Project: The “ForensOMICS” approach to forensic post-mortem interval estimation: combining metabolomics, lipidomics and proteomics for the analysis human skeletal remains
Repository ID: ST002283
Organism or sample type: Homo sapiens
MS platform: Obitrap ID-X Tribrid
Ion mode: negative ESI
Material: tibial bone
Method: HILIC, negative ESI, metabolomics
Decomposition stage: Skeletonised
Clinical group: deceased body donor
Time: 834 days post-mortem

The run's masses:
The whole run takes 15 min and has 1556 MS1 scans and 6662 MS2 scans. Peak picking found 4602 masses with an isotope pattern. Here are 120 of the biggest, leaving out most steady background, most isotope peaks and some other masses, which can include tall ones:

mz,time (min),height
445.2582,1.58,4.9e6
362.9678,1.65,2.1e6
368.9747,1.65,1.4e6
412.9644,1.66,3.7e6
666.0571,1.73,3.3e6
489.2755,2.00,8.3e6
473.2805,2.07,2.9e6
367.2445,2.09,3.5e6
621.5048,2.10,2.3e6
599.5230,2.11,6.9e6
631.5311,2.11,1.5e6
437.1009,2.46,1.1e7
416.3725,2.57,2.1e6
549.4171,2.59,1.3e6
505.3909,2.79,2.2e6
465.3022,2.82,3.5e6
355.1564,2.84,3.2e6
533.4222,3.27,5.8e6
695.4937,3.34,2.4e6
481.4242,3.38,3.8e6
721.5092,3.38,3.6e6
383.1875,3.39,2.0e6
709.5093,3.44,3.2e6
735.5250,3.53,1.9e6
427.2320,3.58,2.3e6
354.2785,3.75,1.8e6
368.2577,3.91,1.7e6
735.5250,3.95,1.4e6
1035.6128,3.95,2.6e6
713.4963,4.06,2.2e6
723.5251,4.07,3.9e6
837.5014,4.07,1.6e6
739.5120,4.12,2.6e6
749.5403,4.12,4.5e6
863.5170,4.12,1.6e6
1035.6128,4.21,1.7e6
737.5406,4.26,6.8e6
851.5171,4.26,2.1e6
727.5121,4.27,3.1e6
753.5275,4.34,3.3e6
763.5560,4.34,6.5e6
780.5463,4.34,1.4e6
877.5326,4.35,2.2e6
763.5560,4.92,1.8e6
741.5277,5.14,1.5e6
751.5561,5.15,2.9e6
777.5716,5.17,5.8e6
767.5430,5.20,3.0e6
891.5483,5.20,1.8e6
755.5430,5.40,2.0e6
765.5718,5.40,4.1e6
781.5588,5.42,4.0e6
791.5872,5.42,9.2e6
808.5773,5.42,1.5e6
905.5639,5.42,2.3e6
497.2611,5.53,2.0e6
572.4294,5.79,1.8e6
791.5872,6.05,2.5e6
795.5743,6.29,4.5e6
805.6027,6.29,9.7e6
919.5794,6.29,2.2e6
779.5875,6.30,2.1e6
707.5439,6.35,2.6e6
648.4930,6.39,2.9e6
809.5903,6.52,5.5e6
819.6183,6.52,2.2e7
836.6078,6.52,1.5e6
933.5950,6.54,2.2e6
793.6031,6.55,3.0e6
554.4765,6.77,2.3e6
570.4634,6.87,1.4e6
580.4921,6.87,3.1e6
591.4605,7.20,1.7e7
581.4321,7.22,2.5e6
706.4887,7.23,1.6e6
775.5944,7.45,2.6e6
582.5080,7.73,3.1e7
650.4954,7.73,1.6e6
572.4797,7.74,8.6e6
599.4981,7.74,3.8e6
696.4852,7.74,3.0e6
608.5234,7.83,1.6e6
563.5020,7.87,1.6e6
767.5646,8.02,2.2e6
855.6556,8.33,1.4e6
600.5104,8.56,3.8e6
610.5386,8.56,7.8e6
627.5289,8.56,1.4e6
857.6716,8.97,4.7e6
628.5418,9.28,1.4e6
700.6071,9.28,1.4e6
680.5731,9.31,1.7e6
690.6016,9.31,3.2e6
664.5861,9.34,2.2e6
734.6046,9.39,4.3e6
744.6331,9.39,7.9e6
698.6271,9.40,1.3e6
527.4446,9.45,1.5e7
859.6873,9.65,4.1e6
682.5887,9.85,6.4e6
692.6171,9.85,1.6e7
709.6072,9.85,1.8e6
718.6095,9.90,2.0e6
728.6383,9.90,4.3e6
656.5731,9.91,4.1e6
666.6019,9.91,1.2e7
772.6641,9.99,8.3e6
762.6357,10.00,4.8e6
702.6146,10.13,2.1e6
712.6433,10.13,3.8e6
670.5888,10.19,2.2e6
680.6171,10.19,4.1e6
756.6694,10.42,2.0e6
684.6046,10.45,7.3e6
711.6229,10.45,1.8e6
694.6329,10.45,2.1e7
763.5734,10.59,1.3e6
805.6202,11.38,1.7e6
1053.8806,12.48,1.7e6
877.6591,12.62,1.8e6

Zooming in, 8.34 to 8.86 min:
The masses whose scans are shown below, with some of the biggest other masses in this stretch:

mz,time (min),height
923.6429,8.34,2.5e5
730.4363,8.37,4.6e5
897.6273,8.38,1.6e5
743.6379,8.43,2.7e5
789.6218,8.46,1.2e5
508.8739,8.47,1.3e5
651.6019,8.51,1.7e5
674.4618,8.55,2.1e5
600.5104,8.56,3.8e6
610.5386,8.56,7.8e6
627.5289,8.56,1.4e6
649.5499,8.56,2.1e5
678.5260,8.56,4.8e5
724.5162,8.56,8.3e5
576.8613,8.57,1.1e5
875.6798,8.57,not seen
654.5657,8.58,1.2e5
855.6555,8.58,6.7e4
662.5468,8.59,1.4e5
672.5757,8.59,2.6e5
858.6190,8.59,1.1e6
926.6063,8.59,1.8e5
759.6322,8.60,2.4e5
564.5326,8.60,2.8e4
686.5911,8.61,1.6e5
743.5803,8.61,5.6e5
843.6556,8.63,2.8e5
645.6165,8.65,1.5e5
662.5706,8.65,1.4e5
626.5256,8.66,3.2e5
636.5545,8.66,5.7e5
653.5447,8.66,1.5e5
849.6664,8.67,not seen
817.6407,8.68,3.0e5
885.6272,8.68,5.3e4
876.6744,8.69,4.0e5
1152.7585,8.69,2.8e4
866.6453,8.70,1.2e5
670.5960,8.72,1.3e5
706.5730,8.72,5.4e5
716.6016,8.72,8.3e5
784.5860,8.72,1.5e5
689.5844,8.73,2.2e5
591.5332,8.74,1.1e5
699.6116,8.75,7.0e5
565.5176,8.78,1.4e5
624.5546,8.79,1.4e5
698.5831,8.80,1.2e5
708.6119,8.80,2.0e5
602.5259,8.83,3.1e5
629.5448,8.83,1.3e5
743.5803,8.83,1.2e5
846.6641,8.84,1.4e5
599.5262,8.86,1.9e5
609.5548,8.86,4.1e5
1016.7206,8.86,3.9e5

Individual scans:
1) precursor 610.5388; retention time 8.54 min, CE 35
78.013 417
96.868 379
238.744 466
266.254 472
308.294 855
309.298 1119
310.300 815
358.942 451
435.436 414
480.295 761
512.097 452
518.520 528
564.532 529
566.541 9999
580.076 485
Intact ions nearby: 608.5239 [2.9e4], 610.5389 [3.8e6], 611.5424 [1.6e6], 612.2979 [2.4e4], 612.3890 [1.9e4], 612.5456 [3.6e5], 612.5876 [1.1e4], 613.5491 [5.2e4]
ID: Composition C37H72NO5-; not identified further. This scan alone may not settle the call.

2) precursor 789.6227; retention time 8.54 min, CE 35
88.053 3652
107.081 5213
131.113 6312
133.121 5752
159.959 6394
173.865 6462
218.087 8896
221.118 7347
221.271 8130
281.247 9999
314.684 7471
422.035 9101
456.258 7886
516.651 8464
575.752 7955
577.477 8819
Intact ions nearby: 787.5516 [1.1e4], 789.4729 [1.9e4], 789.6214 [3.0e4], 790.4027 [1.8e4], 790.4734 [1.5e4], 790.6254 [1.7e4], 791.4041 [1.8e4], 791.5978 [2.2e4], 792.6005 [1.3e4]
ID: Composition C48H85O8-; not identified further. This scan alone may not settle the call. Some main peaks are unassigned, so the spectrum may be mixed.

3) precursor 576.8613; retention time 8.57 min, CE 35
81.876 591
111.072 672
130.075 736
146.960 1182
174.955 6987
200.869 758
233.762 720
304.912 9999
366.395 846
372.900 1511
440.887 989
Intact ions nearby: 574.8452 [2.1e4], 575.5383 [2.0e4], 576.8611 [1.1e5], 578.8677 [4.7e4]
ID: Likely inorganic or metal-containing ion.

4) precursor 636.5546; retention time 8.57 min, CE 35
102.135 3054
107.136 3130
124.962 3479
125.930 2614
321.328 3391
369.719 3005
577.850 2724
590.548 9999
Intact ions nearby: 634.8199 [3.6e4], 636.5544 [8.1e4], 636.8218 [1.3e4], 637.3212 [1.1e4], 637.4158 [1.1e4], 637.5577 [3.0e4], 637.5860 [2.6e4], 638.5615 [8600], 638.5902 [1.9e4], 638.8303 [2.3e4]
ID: Best ion formula, uncertain: C39H74NO5-. Some main peaks are unassigned, so the spectrum may be mixed.

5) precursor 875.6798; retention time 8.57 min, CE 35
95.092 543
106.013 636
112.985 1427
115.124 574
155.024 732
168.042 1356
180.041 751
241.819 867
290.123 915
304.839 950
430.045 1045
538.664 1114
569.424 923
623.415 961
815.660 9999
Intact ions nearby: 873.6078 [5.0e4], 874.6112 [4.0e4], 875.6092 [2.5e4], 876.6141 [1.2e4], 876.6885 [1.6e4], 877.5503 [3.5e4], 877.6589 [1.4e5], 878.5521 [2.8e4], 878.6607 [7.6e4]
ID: Tentatively the lipid SM 42:1;O3 (C47H95N2O7P, [M+HCOO]-).
Assigned peaks:
106.013 = C2H4NO4-
115.124 = C6H15N2-
168.042 = C4H11NO4P-
180.041 = C5H11NO4P-
569.424 = C28H62N2O7P-
815.660 = C46H92N2O7P- loss of C2H4O2

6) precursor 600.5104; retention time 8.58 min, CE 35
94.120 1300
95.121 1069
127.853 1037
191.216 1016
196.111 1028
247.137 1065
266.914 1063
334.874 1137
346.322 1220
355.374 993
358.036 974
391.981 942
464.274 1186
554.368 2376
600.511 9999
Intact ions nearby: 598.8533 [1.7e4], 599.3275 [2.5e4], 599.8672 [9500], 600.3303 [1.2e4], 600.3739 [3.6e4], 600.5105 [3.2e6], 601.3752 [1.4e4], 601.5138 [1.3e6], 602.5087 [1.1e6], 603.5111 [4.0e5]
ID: Appears at about the same time as scan 1, and together they fit one molecule, C36H71NO3, as [M+HCOO]- there and [M+Cl]- here. That would make the ion C36H71ClNO3-.

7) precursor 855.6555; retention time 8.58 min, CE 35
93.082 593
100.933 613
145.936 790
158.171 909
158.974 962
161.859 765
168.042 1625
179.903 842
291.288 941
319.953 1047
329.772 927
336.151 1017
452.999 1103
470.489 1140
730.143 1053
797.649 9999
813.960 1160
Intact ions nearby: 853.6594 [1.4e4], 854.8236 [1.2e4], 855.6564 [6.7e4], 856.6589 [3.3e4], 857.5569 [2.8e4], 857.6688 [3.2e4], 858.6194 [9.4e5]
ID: C48H92N2O8P-; most likely C46H89N2O6P as [M+CH3COO]-. No structure assigned. This scan alone may not settle the call.
Assigned peaks:
168.042 = C4H11NO4P-
470.489 = C30H64NO2-
797.649 = C46H90N2O6P- loss of C2H2O2

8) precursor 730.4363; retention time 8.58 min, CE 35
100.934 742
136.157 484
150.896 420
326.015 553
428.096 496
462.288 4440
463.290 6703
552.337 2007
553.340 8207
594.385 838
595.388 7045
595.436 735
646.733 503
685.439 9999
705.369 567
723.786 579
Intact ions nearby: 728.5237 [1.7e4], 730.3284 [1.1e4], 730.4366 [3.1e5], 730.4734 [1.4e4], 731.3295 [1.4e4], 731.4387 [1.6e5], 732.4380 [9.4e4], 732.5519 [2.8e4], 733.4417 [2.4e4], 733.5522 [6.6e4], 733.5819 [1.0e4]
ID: Formula candidates: C37H64NO13- 0.26. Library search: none.

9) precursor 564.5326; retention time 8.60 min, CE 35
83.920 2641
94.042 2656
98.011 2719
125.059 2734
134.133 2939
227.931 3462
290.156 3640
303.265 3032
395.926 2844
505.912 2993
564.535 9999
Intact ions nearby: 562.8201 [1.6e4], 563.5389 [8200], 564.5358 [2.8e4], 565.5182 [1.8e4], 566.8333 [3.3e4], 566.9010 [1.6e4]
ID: Best ion formula, uncertain: C36H70NO3-. This scan alone may not settle the call. Some main peaks are unassigned, so the spectrum may be mixed.

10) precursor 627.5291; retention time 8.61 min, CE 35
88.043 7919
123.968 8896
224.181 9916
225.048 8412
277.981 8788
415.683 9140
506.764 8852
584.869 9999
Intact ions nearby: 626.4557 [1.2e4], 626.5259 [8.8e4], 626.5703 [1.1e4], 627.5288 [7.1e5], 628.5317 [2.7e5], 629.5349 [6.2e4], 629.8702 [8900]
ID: Elutes with scan 1, and the two masses fit one molecule, C36H71NO3, as [M+HCOO]- there and [M+NO3]- here. Going by this scan only: Likely inorganic or metal-containing ion.

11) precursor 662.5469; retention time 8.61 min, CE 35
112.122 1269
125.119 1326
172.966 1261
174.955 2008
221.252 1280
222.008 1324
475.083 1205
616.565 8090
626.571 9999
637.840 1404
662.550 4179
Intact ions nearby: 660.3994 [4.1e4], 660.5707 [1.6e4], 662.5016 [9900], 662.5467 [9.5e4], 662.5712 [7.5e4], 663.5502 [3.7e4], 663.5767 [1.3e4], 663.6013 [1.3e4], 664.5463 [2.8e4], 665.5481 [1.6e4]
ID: Likely inorganic or metal-containing ion.

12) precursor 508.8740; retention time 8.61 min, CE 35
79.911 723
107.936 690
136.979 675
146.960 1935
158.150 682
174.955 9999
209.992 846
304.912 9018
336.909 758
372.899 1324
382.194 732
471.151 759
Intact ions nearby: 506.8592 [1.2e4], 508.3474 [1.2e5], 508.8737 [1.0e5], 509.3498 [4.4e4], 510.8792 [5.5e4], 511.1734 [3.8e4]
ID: Likely inorganic or metal-containing ion. The spectrum may be mixed.

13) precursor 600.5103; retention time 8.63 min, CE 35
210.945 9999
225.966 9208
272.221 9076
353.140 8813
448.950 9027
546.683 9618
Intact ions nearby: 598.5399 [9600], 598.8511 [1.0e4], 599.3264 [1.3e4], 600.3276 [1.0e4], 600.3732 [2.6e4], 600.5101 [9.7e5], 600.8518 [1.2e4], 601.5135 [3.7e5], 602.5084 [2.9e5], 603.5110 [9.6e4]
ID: Appears at about the same time as scan 1, and the two masses fit one molecule, C36H71NO3, as [M+HCOO]- there and [M+Cl]- here. Going by this scan only: Likely inorganic or metal-containing ion.

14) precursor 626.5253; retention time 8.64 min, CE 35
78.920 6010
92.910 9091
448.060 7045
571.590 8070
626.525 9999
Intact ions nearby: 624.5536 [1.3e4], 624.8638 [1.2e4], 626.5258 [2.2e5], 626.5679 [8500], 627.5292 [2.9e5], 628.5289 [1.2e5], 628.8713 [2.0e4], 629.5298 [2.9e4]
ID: Appears at about the same time as scan 4, and together they fit one molecule, C38H73NO3, as [M+HCOO]- there and [M+Cl]- here. Going by this scan only: Likely inorganic or metal-containing ion.

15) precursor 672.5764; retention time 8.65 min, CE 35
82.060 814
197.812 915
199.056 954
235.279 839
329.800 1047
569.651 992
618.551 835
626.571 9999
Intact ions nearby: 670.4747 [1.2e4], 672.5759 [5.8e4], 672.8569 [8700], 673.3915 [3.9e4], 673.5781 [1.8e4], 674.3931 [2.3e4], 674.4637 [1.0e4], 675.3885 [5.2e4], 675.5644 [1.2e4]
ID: Best ion formula, uncertain: C39H78NO7-.
Assigned peaks:
626.571 = C38H76NO5- loss of CH2O2

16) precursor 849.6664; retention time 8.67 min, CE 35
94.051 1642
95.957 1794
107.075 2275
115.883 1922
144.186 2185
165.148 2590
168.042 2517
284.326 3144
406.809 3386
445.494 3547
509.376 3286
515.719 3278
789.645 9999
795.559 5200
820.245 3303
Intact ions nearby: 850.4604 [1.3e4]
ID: Best ion formula, uncertain: C46H94N2O9P-. This scan alone may not settle the call. Some main peaks are unassigned, so the spectrum may be mixed.

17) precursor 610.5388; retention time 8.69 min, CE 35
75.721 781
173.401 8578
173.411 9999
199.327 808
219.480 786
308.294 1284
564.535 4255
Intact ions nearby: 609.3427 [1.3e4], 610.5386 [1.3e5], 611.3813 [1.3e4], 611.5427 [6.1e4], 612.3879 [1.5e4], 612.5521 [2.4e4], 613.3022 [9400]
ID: Composition C37H72NO5-; not identified further. Some main peaks are unassigned, so the spectrum may be mixed.

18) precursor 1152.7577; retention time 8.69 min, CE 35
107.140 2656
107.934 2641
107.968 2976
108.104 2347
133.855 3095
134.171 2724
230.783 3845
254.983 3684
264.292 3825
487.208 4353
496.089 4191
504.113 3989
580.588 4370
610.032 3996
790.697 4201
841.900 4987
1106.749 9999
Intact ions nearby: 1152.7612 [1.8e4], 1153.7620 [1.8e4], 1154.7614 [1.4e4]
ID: Composition C59H110NO20-; not identified further. This scan alone may not settle the call. Some main peaks are unassigned, so the spectrum may be mixed.

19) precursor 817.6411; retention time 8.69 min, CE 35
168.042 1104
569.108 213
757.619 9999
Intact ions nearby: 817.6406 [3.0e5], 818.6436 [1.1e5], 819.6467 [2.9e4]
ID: sphingomyelin; SM 39:1;O2; C44H89N2O6P; [M+HCOO]-.
Assigned peaks:
168.042 = C4H11NO4P-
757.619 = C43H86N2O6P- loss of C2H4O2

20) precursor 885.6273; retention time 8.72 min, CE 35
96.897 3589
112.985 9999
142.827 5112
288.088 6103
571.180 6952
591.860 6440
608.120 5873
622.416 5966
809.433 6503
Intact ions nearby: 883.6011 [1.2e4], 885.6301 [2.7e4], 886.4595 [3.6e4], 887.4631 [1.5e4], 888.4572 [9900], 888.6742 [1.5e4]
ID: Elutes with scan 19, and the two masses fit one molecule, C44H89N2O6P, as [M+HCOO]- there and [M+HCOO+HCOONa]- here. That would make the ion C46H91N2NaO10P-.

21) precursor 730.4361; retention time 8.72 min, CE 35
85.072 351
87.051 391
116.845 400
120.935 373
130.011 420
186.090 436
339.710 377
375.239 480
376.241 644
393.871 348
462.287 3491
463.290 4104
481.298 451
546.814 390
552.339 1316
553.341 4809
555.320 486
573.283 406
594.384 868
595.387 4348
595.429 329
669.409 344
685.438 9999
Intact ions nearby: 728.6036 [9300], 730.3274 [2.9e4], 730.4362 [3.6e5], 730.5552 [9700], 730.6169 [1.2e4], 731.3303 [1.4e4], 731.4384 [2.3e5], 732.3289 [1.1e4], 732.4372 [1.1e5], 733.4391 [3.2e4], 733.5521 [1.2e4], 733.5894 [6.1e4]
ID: Formula candidates: C37H64NO13- 0.23. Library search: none.

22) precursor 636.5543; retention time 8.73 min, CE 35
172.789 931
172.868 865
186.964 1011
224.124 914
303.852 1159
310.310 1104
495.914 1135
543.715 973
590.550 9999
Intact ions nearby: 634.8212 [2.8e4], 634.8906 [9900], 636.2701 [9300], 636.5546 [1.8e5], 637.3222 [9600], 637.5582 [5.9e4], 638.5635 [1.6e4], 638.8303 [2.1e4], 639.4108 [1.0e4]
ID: Best ion formula, uncertain: C39H74NO5-.
Assigned peaks:
310.310 = C20H40NO-
590.550 = C38H72NO3- loss of CH2O2

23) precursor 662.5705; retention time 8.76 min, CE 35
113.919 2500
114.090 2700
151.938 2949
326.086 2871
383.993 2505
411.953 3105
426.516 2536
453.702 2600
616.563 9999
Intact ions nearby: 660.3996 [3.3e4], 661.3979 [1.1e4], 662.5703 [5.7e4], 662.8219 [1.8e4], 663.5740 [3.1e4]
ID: Best ion formula, uncertain: C41H76NO5-. Some main peaks are unassigned, so the spectrum may be mixed.

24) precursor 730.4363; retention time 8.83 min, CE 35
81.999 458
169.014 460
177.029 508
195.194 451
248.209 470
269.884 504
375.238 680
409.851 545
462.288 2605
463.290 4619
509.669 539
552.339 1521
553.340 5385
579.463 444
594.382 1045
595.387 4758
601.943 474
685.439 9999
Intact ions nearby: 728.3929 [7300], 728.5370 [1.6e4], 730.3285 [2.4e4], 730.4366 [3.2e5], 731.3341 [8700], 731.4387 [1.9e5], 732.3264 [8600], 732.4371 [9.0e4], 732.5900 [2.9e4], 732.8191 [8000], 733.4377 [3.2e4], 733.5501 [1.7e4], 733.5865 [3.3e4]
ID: Formula candidates: C37H64NO13- 0.60. Assuming C37H64NO13-: fragments: 595.387 C33H55O9-, 579.463 C35H63O6-, 553.340 C30H49O9-, 552.339 C26H50NO11-, 463.290 C23H43O9-, 462.288 C26H40NO6-, 375.238 C19H35O7-, 169.014 C7H5O5-. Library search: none.

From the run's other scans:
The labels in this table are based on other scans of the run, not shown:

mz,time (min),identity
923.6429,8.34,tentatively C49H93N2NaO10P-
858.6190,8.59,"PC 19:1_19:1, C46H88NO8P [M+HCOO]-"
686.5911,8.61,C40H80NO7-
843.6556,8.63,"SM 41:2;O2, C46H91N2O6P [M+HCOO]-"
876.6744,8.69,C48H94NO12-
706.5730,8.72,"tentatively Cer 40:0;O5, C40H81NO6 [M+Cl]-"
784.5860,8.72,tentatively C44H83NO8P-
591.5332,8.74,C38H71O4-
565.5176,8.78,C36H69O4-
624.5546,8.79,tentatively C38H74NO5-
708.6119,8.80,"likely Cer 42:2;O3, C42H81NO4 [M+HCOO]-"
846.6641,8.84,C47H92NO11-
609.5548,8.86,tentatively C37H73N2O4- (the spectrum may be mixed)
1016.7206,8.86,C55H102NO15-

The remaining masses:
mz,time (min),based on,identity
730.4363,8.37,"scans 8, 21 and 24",no label
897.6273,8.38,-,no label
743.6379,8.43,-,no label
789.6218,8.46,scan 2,probably C48H85O8- (the spectrum may be mixed)
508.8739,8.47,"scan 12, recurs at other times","probably an inorganic or metal-containing ion (perhaps background, or a peak's tail)"
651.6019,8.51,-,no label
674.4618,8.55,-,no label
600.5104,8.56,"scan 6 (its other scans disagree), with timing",probably [M+Cl]- of the molecule that gives 610.5386 (C36H71NO3)
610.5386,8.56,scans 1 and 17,"probably C37H72NO5-, which with 600.5104, 627.5289 and 678.5260 fits [M+HCOO]- of C36H71NO3"
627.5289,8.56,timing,probably [M+NO3]- of the molecule that gives 610.5386 (C36H71NO3)
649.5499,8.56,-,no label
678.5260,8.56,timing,probably [M+HCOO+HCOONa]- of the molecule that gives 610.5386 (C36H71NO3)
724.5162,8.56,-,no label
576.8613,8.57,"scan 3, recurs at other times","probably an inorganic or metal-containing ion (perhaps background, or a peak's tail)"
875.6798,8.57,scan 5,"tentatively SM 42:1;O3, C47H95N2O7P [M+HCOO]- (not in the survey scan, so doubtful)"
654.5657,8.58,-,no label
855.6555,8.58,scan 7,probably C46H89N2O6P [M+CH3COO]-
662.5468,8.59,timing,probably [M+Cl]- of the molecule that gives 686.5911 (C38H77NO5)
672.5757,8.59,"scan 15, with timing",probably [M+HCOO]- of the molecule that gives 686.5911 (C38H77NO5)
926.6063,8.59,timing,probably [M+HCOO+HCOONa]- of the molecule that gives 858.6190 (PC 19:1_19:1)
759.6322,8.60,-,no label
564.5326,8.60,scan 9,tentatively C36H70NO3- (the spectrum may be mixed)
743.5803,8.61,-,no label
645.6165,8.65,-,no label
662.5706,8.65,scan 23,tentatively C41H76NO5- (the spectrum may be mixed)
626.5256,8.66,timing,probably [M+Cl]- of the molecule that gives 636.5545 (tentatively C38H73NO3)
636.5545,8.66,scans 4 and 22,"tentatively C39H74NO5- (the spectrum may be mixed), which with 626.5256 and 653.5447 fits [M+HCOO]- of C38H73NO3"
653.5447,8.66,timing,probably [M+NO3]- of the molecule that gives 636.5545 (tentatively C38H73NO3)
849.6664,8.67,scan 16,"tentatively C46H94N2O9P- (the spectrum may be mixed) (not in the survey scan, so doubtful)"
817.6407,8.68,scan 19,"SM 39:1;O2, C44H89N2O6P [M+HCOO]-"
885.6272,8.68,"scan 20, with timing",probably [M+HCOO+HCOONa]- of the molecule that gives 817.6407 (SM 39:1;O2)
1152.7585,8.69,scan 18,probably C59H110NO20- (the spectrum may be mixed)
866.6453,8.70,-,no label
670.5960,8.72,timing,probably [M-H]- of the molecule that gives 706.5730 (tentatively Cer 40:0;O5)
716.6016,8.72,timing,probably [M+HCOO]- of the molecule that gives 706.5730 (tentatively Cer 40:0;O5)
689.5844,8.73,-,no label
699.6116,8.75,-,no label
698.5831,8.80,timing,probably [M+Cl]- of the molecule that gives 708.6119 (likely Cer 42:2;O3)
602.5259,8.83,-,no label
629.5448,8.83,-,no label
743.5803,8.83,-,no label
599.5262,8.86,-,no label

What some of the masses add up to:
- At 8.56 min, 4 masses probably come from one molecule, C36H71NO3: 610.5386 [M+HCOO]-, 600.5104 [M+Cl]-, 627.5289 [M+NO3]- and 678.5260 [M+HCOO+HCOONa]-.
- At 8.59 min, 2 masses probably come from one molecule, PC 19:1_19:1 (C46H88NO8P): 858.6190 [M+HCOO]- and 926.6063 [M+HCOO+HCOONa]-.
- At 8.61 min, 3 masses probably come from one molecule, C38H77NO5: 686.5911 [M+CH3COO]-, 672.5757 [M+HCOO]- and 662.5468 [M+Cl]-.
- At 8.66 min, 3 masses probably come from one molecule, C38H73NO3: 636.5545 [M+HCOO]-, 626.5256 [M+Cl]- and 653.5447 [M+NO3]-.
- At 8.68 min, 2 masses probably come from one molecule, SM 39:1;O2 (C44H89N2O6P): 817.6407 [M+HCOO]- and 885.6272 [M+HCOO+HCOONa]-.
- At 8.72 min, 3 masses probably come from one molecule, tentatively Cer 40:0;O5 (C40H81NO6): 706.5730 [M+Cl]-, 670.5960 [M-H]- and 716.6016 [M+HCOO]-.
- At 8.80 min, 2 masses probably come from one molecule, likely Cer 42:2;O3 (C42H81NO4): 708.6119 [M+HCOO]- and 698.5831 [M+Cl]-.